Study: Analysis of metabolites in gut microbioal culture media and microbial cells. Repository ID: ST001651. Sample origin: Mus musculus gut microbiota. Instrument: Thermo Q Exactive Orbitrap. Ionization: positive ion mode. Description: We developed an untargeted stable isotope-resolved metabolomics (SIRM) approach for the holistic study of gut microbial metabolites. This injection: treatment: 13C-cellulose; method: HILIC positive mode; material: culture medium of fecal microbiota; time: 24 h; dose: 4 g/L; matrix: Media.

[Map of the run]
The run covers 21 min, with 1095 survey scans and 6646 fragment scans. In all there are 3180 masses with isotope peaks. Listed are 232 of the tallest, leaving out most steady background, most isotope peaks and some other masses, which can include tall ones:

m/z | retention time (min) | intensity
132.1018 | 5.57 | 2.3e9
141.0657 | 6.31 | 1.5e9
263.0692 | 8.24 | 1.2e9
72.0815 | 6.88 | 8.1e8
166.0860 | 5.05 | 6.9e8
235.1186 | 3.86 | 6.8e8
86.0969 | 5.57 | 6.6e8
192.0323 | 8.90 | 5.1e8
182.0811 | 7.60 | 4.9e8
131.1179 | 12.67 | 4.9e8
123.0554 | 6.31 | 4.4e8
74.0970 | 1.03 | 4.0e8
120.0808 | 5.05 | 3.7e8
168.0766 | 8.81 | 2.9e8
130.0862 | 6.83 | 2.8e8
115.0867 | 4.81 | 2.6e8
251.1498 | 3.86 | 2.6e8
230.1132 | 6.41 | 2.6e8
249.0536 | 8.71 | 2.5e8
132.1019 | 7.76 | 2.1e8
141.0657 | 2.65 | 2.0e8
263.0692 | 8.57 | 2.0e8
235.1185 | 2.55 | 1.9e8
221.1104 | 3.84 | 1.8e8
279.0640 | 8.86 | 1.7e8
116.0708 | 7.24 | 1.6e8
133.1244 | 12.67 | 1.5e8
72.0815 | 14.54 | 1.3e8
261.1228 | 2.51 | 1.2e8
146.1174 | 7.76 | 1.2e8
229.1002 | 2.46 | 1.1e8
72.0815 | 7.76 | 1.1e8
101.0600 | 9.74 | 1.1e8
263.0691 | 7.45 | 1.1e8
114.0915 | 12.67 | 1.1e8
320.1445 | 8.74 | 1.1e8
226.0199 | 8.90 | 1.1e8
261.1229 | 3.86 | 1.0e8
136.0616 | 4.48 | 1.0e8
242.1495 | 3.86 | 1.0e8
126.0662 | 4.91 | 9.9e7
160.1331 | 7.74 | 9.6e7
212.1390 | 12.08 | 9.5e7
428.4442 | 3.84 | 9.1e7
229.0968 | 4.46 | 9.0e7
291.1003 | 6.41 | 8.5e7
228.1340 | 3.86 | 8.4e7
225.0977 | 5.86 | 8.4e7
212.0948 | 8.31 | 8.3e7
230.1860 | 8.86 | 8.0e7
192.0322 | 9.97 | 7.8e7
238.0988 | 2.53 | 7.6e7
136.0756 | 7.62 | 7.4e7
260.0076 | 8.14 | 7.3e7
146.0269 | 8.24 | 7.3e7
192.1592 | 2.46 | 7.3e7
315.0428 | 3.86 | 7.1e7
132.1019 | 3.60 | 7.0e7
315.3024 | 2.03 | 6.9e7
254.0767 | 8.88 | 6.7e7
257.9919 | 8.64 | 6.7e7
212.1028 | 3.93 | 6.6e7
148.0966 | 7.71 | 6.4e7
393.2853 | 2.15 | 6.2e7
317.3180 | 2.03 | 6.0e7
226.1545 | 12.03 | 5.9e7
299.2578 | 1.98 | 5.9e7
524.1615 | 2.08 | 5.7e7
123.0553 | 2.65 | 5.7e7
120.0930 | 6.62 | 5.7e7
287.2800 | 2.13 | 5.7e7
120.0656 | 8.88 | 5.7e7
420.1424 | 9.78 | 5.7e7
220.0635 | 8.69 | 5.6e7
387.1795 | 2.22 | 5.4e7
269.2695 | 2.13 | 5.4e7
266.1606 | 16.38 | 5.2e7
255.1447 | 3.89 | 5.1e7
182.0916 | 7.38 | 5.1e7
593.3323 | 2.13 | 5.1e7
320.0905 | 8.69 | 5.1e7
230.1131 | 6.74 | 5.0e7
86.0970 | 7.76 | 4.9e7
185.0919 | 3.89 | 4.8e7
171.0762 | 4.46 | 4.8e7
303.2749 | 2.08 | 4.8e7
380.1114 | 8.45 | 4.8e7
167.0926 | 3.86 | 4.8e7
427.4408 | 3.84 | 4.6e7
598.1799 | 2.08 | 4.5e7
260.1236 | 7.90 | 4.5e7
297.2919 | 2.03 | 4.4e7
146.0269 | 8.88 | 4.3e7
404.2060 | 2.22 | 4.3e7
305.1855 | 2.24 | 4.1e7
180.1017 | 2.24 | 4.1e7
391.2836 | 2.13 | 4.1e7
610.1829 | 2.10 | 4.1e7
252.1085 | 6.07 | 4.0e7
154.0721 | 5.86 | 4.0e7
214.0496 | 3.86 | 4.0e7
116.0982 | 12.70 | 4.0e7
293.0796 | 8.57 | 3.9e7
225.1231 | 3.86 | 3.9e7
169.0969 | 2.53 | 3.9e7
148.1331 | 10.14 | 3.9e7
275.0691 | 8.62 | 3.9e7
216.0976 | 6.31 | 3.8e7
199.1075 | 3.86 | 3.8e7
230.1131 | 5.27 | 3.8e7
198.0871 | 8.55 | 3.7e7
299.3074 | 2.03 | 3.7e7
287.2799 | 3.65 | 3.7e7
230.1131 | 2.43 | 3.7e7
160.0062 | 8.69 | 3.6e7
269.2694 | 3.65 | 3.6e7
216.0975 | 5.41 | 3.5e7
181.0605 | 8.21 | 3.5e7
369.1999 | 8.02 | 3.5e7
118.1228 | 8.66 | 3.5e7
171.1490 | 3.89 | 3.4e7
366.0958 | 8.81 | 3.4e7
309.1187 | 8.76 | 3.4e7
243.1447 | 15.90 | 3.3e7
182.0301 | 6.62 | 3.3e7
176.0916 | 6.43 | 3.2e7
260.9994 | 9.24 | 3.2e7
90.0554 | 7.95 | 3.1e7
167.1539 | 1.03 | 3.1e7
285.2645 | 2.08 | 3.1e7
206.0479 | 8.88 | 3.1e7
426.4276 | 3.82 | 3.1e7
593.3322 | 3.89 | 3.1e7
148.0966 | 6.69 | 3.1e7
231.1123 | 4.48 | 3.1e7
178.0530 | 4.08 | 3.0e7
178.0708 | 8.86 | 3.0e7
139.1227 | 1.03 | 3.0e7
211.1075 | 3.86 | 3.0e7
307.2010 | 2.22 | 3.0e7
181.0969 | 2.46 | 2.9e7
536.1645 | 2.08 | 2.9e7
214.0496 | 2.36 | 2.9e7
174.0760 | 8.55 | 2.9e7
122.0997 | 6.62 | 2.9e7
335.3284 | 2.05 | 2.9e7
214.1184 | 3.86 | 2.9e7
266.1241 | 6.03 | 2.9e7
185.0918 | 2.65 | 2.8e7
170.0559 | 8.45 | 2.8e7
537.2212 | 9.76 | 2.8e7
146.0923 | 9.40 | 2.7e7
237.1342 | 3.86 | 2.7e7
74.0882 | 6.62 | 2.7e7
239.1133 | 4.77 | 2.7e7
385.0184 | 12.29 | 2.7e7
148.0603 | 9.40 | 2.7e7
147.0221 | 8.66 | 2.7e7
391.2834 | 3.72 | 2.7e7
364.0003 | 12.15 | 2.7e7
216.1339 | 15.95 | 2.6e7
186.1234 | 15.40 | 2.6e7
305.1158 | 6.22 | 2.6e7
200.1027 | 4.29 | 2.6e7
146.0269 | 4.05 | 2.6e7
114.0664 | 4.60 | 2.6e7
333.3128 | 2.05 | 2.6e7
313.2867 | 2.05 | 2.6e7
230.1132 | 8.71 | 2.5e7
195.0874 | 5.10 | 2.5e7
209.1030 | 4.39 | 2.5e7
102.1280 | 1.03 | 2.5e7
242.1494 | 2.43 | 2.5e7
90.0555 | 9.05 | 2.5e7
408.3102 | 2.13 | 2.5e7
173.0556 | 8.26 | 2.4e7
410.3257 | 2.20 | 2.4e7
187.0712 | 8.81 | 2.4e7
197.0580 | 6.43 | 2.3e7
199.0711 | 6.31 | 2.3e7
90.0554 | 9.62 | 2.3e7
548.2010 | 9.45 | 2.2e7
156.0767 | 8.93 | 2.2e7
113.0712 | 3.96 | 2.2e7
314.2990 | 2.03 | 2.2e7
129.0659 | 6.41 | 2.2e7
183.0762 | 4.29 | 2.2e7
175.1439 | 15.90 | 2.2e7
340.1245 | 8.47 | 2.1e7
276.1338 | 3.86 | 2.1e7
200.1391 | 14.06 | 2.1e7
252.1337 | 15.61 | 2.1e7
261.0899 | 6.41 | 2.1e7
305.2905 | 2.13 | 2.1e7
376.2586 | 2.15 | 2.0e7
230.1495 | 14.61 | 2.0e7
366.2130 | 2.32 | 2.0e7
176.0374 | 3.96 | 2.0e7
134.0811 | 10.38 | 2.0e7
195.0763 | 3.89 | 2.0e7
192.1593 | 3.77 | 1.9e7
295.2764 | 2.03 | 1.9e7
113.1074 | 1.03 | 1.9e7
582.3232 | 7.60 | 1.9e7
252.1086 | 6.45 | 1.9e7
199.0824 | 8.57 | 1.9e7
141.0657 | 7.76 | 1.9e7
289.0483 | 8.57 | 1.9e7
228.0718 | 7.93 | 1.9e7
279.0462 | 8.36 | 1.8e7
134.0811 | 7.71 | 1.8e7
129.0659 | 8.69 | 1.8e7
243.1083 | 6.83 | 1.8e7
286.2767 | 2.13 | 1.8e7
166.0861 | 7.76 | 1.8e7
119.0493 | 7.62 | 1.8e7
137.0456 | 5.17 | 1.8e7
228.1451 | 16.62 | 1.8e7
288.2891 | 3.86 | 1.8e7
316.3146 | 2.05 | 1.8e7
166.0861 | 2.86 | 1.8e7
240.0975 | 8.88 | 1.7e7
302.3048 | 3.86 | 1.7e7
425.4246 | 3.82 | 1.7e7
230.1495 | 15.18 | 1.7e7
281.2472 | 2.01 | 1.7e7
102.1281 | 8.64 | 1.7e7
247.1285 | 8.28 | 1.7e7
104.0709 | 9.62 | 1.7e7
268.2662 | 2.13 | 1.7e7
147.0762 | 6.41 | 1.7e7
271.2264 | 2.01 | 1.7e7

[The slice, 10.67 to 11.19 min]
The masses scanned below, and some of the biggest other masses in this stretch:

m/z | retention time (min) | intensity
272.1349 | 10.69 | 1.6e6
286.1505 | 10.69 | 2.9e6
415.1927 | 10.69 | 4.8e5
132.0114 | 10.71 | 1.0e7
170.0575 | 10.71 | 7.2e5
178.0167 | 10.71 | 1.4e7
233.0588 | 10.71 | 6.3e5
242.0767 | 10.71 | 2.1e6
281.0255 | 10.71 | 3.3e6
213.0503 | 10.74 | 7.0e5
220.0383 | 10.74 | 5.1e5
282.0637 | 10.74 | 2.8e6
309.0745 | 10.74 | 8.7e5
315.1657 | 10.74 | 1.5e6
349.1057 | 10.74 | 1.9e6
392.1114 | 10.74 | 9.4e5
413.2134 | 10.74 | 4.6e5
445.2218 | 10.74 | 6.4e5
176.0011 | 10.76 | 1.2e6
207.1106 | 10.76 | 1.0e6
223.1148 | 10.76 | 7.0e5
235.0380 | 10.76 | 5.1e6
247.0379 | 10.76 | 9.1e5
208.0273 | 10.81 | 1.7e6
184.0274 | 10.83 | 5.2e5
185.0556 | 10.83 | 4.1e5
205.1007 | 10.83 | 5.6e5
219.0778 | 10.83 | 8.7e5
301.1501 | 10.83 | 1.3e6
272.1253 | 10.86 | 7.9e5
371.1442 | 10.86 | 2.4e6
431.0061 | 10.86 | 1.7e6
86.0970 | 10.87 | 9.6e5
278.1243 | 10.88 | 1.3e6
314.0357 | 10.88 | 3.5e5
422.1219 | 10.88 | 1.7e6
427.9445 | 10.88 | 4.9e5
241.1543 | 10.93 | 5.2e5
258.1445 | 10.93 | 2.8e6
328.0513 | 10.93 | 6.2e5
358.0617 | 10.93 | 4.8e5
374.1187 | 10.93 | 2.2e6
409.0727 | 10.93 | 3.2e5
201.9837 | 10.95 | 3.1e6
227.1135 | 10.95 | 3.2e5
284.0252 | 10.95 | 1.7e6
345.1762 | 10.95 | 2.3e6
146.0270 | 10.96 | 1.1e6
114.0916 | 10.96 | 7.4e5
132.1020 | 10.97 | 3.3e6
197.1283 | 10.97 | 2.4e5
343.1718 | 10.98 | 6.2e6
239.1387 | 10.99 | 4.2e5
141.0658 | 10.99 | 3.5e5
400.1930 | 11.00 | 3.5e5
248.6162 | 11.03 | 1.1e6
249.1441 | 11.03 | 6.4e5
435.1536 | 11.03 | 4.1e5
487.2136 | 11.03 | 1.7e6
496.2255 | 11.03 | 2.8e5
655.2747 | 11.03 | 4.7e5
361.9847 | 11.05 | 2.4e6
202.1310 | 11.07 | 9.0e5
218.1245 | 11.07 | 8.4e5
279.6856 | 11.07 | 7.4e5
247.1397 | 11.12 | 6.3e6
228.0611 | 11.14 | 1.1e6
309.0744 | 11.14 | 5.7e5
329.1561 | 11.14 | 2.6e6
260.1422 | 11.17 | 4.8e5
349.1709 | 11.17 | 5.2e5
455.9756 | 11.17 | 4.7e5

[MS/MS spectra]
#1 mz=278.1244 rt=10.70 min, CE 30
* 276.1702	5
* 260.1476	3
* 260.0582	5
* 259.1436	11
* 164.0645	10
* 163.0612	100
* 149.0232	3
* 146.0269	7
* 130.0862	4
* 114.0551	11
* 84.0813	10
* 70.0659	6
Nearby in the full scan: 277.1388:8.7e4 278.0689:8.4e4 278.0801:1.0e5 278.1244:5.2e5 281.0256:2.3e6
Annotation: Tentatively Queuine, Nc1nc2[nH]cc(CNC3C=CC(O)C3O)c2c(=O)[nH]1 (C12H15N5O3, [M+H]+). Likely class: Pyrrolopyrimidines.
Fragment ions:
70.0659 C4H8N+
84.0813 C5H10N+
114.0551 C5H8NO2+
163.0612 C7H7N4O+
Chance of each structure for C12H15N5O3 [M+H]+:
Queuine, Nc1nc2[nH]cc(CNC3C=CC(O)C3O)c2c(=O)[nH]1 (0.61)
none of these (0.39)

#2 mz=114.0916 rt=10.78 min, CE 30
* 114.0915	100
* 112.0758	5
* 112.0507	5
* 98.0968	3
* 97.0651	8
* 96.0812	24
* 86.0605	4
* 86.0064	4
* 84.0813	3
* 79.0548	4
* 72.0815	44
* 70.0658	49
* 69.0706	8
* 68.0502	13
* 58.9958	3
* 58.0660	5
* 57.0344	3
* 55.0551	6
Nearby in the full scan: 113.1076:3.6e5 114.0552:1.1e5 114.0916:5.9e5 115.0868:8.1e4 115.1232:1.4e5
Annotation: C6H12NO+; most likely C6H11NO as [M+H]+. No structure assigned.
Fragment ions:
55.0551 C4H7+ loss of C2H5NO
57.0344 C3H5O+ loss of C3H7N
58.0660 C3H8N+ loss of C3H4O
68.0502 C4H6N+ loss of C2H6O
69.0706 C5H9+ loss of CH3NO
70.0658 C4H8N+ loss of C2H4O
72.0815 C4H10N+ loss of C2H2O
79.0548 C6H7+ loss of H2O + NH3
84.0813 C5H10N+ loss of CH2O
86.0605 C4H8NO+ loss of C2H4
96.0812 C6H10N+ loss of H2O
97.0651 C6H9O+ loss of NH3
114.0915 precursor

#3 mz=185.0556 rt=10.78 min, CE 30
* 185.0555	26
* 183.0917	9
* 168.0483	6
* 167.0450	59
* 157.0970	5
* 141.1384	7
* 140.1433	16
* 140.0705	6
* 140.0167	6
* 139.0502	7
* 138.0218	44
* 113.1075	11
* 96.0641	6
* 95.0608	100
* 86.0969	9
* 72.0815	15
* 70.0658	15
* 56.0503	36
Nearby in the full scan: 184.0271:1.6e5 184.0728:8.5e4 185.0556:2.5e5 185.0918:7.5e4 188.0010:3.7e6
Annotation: Best ion formula, uncertain: C7H9N2O4+.
Fragment ions:
56.0503 C3H6N+
70.0658 C4H8N+
95.0608 C5H7N2+ loss of C2H2O4
139.0502 C6H7N2O2+ loss of CH2O2
167.0450 C7H7N2O3+ loss of H2O
185.0555 precursor

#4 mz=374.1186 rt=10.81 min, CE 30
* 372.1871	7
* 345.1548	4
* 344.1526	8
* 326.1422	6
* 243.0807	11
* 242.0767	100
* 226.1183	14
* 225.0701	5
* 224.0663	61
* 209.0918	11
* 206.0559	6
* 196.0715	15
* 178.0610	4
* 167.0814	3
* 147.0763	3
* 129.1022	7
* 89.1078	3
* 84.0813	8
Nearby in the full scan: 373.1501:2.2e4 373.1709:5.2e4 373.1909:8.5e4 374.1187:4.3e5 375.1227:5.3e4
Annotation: C14H20N3O9+; most likely C14H19N3O9 as [M+H]+. No structure assigned.
Fragment ions:
84.0813 C5H10N+
129.1022 C6H13N2O+
196.0715 C8H10N3O3+
206.0559 C9H8N3O3+
209.0918 C10H13N2O3+
224.0663 C9H10N3O4+
226.1183 C10H16N3O3+
242.0767 C9H12N3O5+

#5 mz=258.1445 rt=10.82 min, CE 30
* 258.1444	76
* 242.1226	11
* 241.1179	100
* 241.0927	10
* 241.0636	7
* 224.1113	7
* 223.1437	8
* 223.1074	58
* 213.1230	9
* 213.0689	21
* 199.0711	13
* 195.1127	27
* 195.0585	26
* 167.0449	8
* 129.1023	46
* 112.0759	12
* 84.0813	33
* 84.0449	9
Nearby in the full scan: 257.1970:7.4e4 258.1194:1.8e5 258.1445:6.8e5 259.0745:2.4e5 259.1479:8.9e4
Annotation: Best ion formula, uncertain: C11H20N3O4+. Another ion of the same compound would help confirm this.
Fragment ions:
84.0449 C4H6NO+
84.0813 C5H10N+
112.0759 C6H10NO+
129.1023 C6H13N2O+
195.1127 C10H15N2O2+ loss of CH5NO2
199.0711 C8H11N2O4+ loss of C3H9N
213.1230 C10H17N2O3+ loss of CH3NO
223.1074 C11H15N2O3+ loss of H2O + NH3
241.1179 C11H17N2O4+ loss of NH3
258.1444 precursor

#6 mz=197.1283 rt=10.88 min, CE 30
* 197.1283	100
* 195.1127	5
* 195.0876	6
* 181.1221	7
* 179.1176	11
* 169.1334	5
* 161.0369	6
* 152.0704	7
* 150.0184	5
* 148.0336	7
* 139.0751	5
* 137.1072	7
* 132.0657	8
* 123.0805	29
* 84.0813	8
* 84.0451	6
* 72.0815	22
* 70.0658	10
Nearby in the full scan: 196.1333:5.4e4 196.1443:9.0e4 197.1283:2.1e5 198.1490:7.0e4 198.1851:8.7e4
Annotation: Best ion formula, uncertain: C10H17N2O2+.
Fragment ions:
70.0658 C4H8N+
72.0815 C4H10N+
84.0451 C4H6NO+
84.0813 C5H10N+
123.0805 C8H11O+ loss of C2H6N2O
137.1072 C8H13N2+ loss of C2H4O2
139.0751 C8H11O2+ loss of C2H6N2
152.0704 C8H10NO2+ loss of C2H7N
169.1334 C9H17N2O+ loss of CO
179.1176 C10H15N2O+ loss of H2O
197.1283 precursor

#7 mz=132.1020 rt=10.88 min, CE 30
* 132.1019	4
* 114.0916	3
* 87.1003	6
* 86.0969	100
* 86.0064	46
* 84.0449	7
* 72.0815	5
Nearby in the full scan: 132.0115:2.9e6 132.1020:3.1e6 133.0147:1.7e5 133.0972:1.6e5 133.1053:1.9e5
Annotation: C6H14NO2+; most likely C6H13NO2 as [M+H]+. No structure assigned. Likely class: Carboxylic acids and derivatives.
Fragment ions:
72.0815 C4H10N+ loss of C2H4O2
84.0449 C4H6NO+
86.0969 C5H12N+ loss of CH2O2
132.1019 precursor
Chance of each structure for C6H13NO2 [M+H]+:
Leucine, CC(C)CC(N)C(=O)O (0.17)
Isoleucine, CCC(C)C(N)C(=O)O (0.04)
none of these (0.79)

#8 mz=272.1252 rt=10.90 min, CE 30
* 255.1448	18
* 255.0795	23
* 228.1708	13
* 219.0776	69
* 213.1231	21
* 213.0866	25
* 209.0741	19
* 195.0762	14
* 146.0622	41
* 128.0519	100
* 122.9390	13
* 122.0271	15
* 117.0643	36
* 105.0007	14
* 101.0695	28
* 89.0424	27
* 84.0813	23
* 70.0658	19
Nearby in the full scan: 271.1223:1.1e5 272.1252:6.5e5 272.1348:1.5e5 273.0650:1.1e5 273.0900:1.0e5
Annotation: Low-mass fragments fit 84.0813 C5H10N+, 70.0658 C4H8N+.

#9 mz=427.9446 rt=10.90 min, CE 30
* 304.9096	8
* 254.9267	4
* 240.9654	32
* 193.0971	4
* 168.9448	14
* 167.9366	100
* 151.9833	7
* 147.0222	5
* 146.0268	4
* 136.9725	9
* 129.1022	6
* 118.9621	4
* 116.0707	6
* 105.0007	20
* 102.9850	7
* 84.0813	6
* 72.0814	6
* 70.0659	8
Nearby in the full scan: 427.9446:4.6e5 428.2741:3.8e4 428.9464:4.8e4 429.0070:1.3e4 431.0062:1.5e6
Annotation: Low-mass fragments fit 116.0707 C5H10NO2+, 84.0813 C5H10N+, 72.0814 C4H10N+, 70.0659 C4H8N+.

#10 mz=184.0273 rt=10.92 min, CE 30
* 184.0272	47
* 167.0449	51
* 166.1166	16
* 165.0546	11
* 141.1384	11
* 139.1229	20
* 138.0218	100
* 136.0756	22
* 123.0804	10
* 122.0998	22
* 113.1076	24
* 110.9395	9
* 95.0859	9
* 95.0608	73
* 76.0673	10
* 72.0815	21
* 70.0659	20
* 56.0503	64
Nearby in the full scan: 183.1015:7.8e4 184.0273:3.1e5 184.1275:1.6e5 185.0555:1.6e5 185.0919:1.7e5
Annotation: C4H10NO5S+; most likely C4H9NO5S as [M+H]+. No structure assigned. The spectrum may be mixed.

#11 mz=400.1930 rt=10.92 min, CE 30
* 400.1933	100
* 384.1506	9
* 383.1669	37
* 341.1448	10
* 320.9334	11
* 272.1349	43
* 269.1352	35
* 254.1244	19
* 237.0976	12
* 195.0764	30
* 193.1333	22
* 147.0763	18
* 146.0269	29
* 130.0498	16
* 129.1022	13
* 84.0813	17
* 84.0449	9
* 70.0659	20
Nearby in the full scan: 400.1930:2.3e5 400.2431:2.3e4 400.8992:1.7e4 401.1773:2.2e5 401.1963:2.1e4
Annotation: Neutral losses: NH3 to 383.1669. Low-mass fragments fit 147.0763 C5H11N2O3+, 130.0498 C5H8NO3+, 84.0813 C5H10N+, 84.0449 C4H6NO+, 70.0659 C4H8N+. Ranked ion formulas (unconfirmed): C14H30N3O10+, score 0.48.

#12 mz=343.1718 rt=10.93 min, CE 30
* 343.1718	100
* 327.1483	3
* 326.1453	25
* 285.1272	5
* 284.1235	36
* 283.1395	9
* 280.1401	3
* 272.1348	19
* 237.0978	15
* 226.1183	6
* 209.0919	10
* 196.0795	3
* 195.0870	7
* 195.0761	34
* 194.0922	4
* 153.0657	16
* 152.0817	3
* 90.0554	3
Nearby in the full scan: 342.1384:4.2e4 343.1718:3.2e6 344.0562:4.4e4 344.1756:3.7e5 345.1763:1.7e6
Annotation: Best ion formula, uncertain: C13H23N6O5+.
Fragment ions:
90.0554 C3H8NO2+
152.0817 C7H10N3O+
153.0657 C7H9N2O2+
194.0922 C9H12N3O2+
195.0761 C9H11N2O3+
195.0870 C8H11N4O2+
209.0919 C10H13N2O3+
226.1183 C10H16N3O3+
237.0978 C10H13N4O3+
272.1348 C10H18N5O4+ loss of C3H5NO
280.1401 C12H18N5O3+ loss of CH5NO2
283.1395 C12H19N4O4+ loss of CH4N2O
326.1453 C13H20N5O5+ loss of NH3
343.1718 precursor

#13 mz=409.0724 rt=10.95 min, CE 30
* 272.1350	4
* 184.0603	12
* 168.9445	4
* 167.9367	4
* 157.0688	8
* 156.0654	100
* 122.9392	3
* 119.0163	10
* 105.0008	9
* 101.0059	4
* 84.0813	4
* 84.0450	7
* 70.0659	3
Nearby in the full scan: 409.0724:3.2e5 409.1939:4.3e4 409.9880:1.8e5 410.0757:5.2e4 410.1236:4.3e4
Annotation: Low-mass fragments fit 84.0450 C4H6NO+. Ranked ion formulas (unconfirmed): C14H21N2O8S2+, score 0.26.

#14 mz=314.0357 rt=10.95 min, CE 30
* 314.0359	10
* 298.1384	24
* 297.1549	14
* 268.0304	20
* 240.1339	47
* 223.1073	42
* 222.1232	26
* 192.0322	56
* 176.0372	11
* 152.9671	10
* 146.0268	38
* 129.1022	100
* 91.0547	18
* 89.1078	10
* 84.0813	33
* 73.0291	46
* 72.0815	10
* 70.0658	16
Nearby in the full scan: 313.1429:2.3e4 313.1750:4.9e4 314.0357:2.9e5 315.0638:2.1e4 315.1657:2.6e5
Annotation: Neutral losses: CH2O2 to 268.0304. Low-mass fragments fit 91.0547 C7H7+, 89.1078 C4H13N2+, 84.0813 C5H10N+, 73.0291 C3H5O2+, 72.0815 C4H10N+, 70.0658 C4H8N+.

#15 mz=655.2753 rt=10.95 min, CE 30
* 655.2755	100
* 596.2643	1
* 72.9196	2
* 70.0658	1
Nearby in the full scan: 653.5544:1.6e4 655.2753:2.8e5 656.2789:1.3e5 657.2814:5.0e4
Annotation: Best ion formula, uncertain: C36H39N4O8+.

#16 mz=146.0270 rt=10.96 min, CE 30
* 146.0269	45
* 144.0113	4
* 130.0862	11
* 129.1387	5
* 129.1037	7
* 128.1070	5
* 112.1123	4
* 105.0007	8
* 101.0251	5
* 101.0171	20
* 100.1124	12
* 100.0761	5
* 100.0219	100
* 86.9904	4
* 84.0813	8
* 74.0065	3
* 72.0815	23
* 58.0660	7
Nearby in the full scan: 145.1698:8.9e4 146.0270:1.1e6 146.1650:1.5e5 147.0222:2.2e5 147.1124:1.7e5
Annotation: C5H8NO2S+; most likely C5H7NO2S as [M+H]+. No structure assigned.
Fragment ions:
58.0660 C3H8N+ loss of C2O2S
100.0219 C4H6NS+ loss of CH2O2
105.0007 C3H5O2S+ loss of C2H3N
146.0269 precursor

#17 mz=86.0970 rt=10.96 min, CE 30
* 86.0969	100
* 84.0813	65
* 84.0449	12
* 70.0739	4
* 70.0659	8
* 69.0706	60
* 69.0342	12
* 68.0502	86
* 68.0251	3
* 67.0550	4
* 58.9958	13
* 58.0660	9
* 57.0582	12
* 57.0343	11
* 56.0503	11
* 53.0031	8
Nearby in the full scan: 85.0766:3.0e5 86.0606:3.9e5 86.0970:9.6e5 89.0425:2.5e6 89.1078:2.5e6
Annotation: C5H12N+; most likely C5H11N as [M+H]+. No structure assigned.

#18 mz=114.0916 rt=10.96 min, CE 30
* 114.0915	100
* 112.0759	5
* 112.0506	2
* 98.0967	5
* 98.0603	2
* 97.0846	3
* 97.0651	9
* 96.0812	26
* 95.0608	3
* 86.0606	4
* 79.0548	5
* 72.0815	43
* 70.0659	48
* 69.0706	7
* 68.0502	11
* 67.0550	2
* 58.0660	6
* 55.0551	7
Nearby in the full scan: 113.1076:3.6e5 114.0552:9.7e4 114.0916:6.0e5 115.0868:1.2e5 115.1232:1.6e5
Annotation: Composition C6H12NO+; not identified further.
Fragment ions:
55.0551 C4H7+ loss of C2H5NO
58.0660 C3H8N+ loss of C3H4O
67.0550 C5H7+ loss of CH5NO
68.0502 C4H6N+ loss of C2H6O
69.0706 C5H9+ loss of CH3NO
70.0659 C4H8N+ loss of C2H4O
72.0815 C4H10N+ loss of C2H2O
79.0548 C6H7+ loss of H2O + NH3
86.0606 C4H8NO+ loss of C2H4
96.0812 C6H10N+ loss of H2O
97.0651 C6H9O+ loss of NH3
98.0603 C5H8NO+ loss of CH4
114.0915 precursor

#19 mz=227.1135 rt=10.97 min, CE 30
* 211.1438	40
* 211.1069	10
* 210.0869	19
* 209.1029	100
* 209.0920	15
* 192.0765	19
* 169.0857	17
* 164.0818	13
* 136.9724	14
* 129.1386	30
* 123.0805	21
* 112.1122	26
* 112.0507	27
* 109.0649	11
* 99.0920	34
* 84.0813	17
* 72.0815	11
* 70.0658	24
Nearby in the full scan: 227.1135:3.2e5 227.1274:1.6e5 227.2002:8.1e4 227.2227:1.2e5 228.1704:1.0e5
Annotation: Tentatively 2-amino-5-[(6-oxo-1H-pyrimidin-2-yl)amino]pentanoic acid, NC(CCCNc1nccc(=O)[nH]1)C(=O)O or a related isomer (C9H14N4O3, [M+H]+). The spectrum may be mixed.
Fragment ions:
70.0658 C4H8N+
72.0815 C4H10N+
84.0813 C5H10N+
99.0920 C5H11N2+
109.0649 C7H9O+
112.0507 C4H6N3O+
112.1122 C7H14N+
164.0818 C8H10N3O+ loss of CH5NO2
192.0765 C9H10N3O2+ loss of H2O + NH3
209.1029 C9H13N4O2+ loss of H2O
210.0869 C9H12N3O3+ loss of NH3
Chance of each structure for C9H14N4O3 [M+H]+:
2-amino-5-[(6-oxo-1H-pyrimidin-2-yl)amino]pentanoic acid, NC(CCCNc1nccc(=O)[nH]1)C(=O)O (0.29)
none of these (0.71)

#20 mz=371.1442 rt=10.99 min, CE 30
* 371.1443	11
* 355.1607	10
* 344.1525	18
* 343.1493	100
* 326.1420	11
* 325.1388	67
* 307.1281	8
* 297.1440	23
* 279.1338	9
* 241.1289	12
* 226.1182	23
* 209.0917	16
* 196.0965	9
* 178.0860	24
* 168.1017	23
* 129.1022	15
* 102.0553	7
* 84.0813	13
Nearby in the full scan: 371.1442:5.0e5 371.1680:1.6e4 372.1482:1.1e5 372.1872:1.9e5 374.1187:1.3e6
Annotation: Neutral losses: CO to 343.1493, CH2O2 to 325.1388, C2H2O3 to 297.1440, C6H10O5 to 209.0917. Ranked ion formulas (unconfirmed): C16H23N2O8+, score 0.86. The first would be C16H22N2O8 as [M+H]+. Under C16H23N2O8+: assigned ions: 343.1493 C15H23N2O7+, 325.1388 C15H21N2O6+, 307.1281 C15H19N2O5+, 297.1440 C14H21N2O5+, 279.1338 C14H19N2O4+, 209.0917 C10H13N2O3+, 196.0965 C10H14NO3+, 178.0860 C10H12NO2+, 168.1017 C9H14NO2+, 129.1022 C6H13N2O+, 102.0553 C4H8NO2+, 84.0813 C5H10N+.

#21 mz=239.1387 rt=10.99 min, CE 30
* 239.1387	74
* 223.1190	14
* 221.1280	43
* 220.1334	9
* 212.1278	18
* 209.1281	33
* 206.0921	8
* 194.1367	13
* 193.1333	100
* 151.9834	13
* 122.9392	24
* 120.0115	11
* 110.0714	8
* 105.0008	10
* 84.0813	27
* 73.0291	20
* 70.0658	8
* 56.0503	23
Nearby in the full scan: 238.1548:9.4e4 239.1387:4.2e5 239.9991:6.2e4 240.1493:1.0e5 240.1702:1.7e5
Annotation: Best ion formula, uncertain: C12H19N2O3+.
Fragment ions:
56.0503 C3H6N+
70.0658 C4H8N+
73.0291 C3H5O2+
84.0813 C5H10N+
193.1333 C11H17N2O+ loss of CH2O2
209.1281 C11H17N2O2+ loss of CH2O
212.1278 C11H18NO3+ loss of HCN
221.1280 C12H17N2O2+ loss of H2O
239.1387 precursor

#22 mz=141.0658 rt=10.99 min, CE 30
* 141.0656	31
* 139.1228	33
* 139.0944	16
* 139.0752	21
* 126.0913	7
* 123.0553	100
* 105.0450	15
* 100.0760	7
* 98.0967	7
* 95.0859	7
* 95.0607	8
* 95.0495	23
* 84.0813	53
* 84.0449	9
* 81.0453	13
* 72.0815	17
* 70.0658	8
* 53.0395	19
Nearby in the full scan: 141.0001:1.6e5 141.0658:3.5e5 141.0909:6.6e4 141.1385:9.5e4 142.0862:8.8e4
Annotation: C6H9N2O2+; most likely C6H8N2O2 as [M+H]+. No structure assigned. The spectrum may be mixed.

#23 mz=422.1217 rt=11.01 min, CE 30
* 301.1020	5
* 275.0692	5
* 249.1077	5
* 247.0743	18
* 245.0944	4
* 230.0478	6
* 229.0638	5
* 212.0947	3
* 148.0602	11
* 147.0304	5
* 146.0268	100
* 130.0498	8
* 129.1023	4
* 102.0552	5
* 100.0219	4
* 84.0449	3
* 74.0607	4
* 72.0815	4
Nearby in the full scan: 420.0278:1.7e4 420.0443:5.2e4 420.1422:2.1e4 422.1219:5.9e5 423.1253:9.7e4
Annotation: Low-mass fragments fit 130.0498 C5H8NO3+, 102.0552 C4H8NO2+. Ranked ion formulas (unconfirmed): C15H24N3O9S+, score 0.27.

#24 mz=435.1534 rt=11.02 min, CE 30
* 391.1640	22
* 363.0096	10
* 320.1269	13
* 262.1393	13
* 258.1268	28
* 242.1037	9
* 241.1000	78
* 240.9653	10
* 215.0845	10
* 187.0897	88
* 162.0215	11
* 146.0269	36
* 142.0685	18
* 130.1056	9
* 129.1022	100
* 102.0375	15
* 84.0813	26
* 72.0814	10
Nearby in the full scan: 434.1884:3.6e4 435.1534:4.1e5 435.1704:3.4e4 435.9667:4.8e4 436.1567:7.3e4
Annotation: Neutral losses: CO2 to 391.1640. Low-mass fragments fit 84.0813 C5H10N+, 72.0814 C4H10N+.

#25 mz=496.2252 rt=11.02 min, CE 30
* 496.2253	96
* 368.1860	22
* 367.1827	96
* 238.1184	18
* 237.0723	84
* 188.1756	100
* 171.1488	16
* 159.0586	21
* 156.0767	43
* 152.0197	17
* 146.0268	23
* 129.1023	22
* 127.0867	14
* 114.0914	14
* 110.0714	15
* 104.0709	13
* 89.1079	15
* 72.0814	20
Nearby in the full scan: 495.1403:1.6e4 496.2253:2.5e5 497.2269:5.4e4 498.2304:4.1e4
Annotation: Neutral losses: C5H7NO3 to 367.1827. Low-mass fragments fit 156.0767 C6H10N3O2+, 104.0709 C4H10NO2+, 89.1079 C4H13N2+, 72.0814 C4H10N+.

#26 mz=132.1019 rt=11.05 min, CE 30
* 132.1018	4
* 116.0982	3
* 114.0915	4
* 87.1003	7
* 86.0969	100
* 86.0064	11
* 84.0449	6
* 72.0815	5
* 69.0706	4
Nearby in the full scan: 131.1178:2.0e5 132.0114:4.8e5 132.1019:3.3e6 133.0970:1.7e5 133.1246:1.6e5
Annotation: C6H14NO2+; most likely C6H13NO2 as [M+H]+. No structure assigned. Likely class: Carboxylic acids and derivatives.
Fragment ions:
72.0815 C4H10N+ loss of C2H4O2
84.0449 C4H6NO+
86.0969 C5H12N+ loss of CH2O2
114.0915 C6H12NO+ loss of H2O
132.1018 precursor
Chance of each structure for C6H13NO2 [M+H]+:
Leucine, CC(C)CC(N)C(=O)O (0.31)
Isoleucine, CCC(C)C(N)C(=O)O (0.05)
none of these (0.64)

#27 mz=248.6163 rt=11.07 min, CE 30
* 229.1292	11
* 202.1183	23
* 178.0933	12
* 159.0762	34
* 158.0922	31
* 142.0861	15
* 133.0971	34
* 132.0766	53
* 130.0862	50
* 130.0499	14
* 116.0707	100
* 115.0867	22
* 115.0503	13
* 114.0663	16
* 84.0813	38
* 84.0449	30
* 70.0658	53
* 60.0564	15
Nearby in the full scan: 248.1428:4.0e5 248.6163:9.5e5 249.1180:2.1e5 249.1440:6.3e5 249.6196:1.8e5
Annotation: Not annotated. The spectrum may be mixed.

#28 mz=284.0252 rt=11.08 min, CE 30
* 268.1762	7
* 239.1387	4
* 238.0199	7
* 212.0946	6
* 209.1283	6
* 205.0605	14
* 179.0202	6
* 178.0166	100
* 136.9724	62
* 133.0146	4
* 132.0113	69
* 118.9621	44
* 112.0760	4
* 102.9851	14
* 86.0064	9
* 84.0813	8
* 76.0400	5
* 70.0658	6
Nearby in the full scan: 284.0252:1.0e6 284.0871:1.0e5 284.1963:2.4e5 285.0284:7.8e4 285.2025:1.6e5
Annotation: C8H14NO6S2+; most likely C8H13NO6S2 as [M+H]+. No structure assigned.
Fragment ions:
70.0658 C4H8N+
76.0400 C2H6NO2+
84.0813 C5H10N+
86.0064 C3H4NS+
102.9851 C3H3O2S+
118.9621 C3H3OS2+
132.0113 C4H6NO2S+
136.9724 C3H5O2S2+
178.0166 C5H8NO4S+
238.0199 C7H12NO4S2+ loss of CH2O2
Chance of each structure for C8H13NO6S2 [M+H]+:
O=C(O)CCSSCC(NCC(=O)O)C(=O)O (in silico) (0.16)
none of these (0.84)

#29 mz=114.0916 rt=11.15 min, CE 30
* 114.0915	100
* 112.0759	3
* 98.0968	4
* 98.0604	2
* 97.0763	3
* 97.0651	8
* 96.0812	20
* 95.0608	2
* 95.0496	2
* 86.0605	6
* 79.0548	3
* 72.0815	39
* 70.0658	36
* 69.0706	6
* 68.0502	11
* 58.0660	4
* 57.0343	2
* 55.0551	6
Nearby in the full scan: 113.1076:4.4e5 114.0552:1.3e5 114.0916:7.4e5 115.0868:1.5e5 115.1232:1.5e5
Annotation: Composition C6H12NO+; not identified further.
Fragment ions:
55.0551 C4H7+ loss of C2H5NO
57.0343 C3H5O+ loss of C3H7N
58.0660 C3H8N+ loss of C3H4O
68.0502 C4H6N+ loss of C2H6O
69.0706 C5H9+ loss of CH3NO
70.0658 C4H8N+ loss of C2H4O
72.0815 C4H10N+ loss of C2H2O
79.0548 C6H7+ loss of H2O + NH3
86.0605 C4H8NO+ loss of C2H4
96.0812 C6H10N+ loss of H2O
97.0651 C6H9O+ loss of NH3
98.0604 C5H8NO+ loss of CH4
114.0915 precursor

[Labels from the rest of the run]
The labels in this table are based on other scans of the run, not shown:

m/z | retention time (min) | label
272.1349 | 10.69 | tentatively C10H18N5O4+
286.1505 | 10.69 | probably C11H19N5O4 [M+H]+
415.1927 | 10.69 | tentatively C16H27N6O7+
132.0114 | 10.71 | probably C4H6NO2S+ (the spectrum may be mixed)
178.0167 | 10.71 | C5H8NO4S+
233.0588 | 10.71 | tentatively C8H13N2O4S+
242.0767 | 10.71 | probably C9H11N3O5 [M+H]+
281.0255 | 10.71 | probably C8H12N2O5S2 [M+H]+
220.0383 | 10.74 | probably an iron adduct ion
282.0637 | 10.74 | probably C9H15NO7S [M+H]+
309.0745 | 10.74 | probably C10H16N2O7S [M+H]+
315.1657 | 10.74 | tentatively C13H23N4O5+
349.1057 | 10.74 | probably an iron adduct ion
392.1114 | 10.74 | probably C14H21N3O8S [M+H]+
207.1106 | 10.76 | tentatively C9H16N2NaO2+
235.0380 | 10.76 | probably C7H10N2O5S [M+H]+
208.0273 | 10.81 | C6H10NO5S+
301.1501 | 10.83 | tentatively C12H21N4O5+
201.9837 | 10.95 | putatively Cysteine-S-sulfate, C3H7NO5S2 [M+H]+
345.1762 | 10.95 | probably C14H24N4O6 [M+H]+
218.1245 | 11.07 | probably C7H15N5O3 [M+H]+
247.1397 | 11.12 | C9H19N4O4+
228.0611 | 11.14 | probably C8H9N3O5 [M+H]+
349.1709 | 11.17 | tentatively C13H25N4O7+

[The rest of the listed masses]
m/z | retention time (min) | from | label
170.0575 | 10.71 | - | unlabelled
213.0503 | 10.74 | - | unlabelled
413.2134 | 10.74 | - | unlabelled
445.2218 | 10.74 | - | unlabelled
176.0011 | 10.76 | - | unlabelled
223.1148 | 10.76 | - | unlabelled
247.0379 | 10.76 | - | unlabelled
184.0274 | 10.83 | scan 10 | probably C4H9NO5S [M+H]+ (the spectrum may be mixed)
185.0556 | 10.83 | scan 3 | tentatively C7H9N2O4+
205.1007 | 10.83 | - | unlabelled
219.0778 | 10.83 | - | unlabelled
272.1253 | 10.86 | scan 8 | unlabelled
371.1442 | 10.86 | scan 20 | unlabelled
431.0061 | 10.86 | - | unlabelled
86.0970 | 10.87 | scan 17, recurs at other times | probably C5H11N [M+H]+ (perhaps background, or a peak's tail)
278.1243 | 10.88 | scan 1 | tentatively Queuine, C12H15N5O3 [M+H]+
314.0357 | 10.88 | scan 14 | unlabelled
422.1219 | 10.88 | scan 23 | unlabelled
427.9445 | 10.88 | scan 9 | unlabelled
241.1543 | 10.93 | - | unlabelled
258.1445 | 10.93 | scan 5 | tentatively C11H20N3O4+
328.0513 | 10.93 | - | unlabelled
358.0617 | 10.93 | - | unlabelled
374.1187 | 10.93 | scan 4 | probably C14H19N3O9 [M+H]+
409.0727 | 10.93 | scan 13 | unlabelled
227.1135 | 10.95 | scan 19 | tentatively 2-amino-5-[(6-oxo-1H-pyrimidin-2-yl)amino]pentanoic acid or an isomer, C9H14N4O3 [M+H]+ (the spectrum may be mixed)
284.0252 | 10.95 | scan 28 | probably C8H13NO6S2 [M+H]+
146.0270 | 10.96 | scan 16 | probably C5H7NO2S [M+H]+
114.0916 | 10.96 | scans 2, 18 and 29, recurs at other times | probably C6H11NO [M+H]+ (perhaps background, or a peak's tail)
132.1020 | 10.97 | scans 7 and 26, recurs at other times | probably C6H13NO2 [M+H]+ (perhaps background, or a peak's tail)
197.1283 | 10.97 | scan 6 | tentatively C10H17N2O2+
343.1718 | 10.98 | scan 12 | tentatively C13H23N6O5+
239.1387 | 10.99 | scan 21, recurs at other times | tentatively C12H19N2O3+ (perhaps background, or a peak's tail)
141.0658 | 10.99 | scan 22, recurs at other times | probably C6H8N2O2 [M+H]+ (the spectrum may be mixed) (perhaps background, or a peak's tail)
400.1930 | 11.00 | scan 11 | unlabelled
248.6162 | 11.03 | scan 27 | unlabelled
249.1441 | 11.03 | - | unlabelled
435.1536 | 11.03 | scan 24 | unlabelled
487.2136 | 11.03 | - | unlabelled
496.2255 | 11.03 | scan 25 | unlabelled
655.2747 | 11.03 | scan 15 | tentatively C36H39N4O8+
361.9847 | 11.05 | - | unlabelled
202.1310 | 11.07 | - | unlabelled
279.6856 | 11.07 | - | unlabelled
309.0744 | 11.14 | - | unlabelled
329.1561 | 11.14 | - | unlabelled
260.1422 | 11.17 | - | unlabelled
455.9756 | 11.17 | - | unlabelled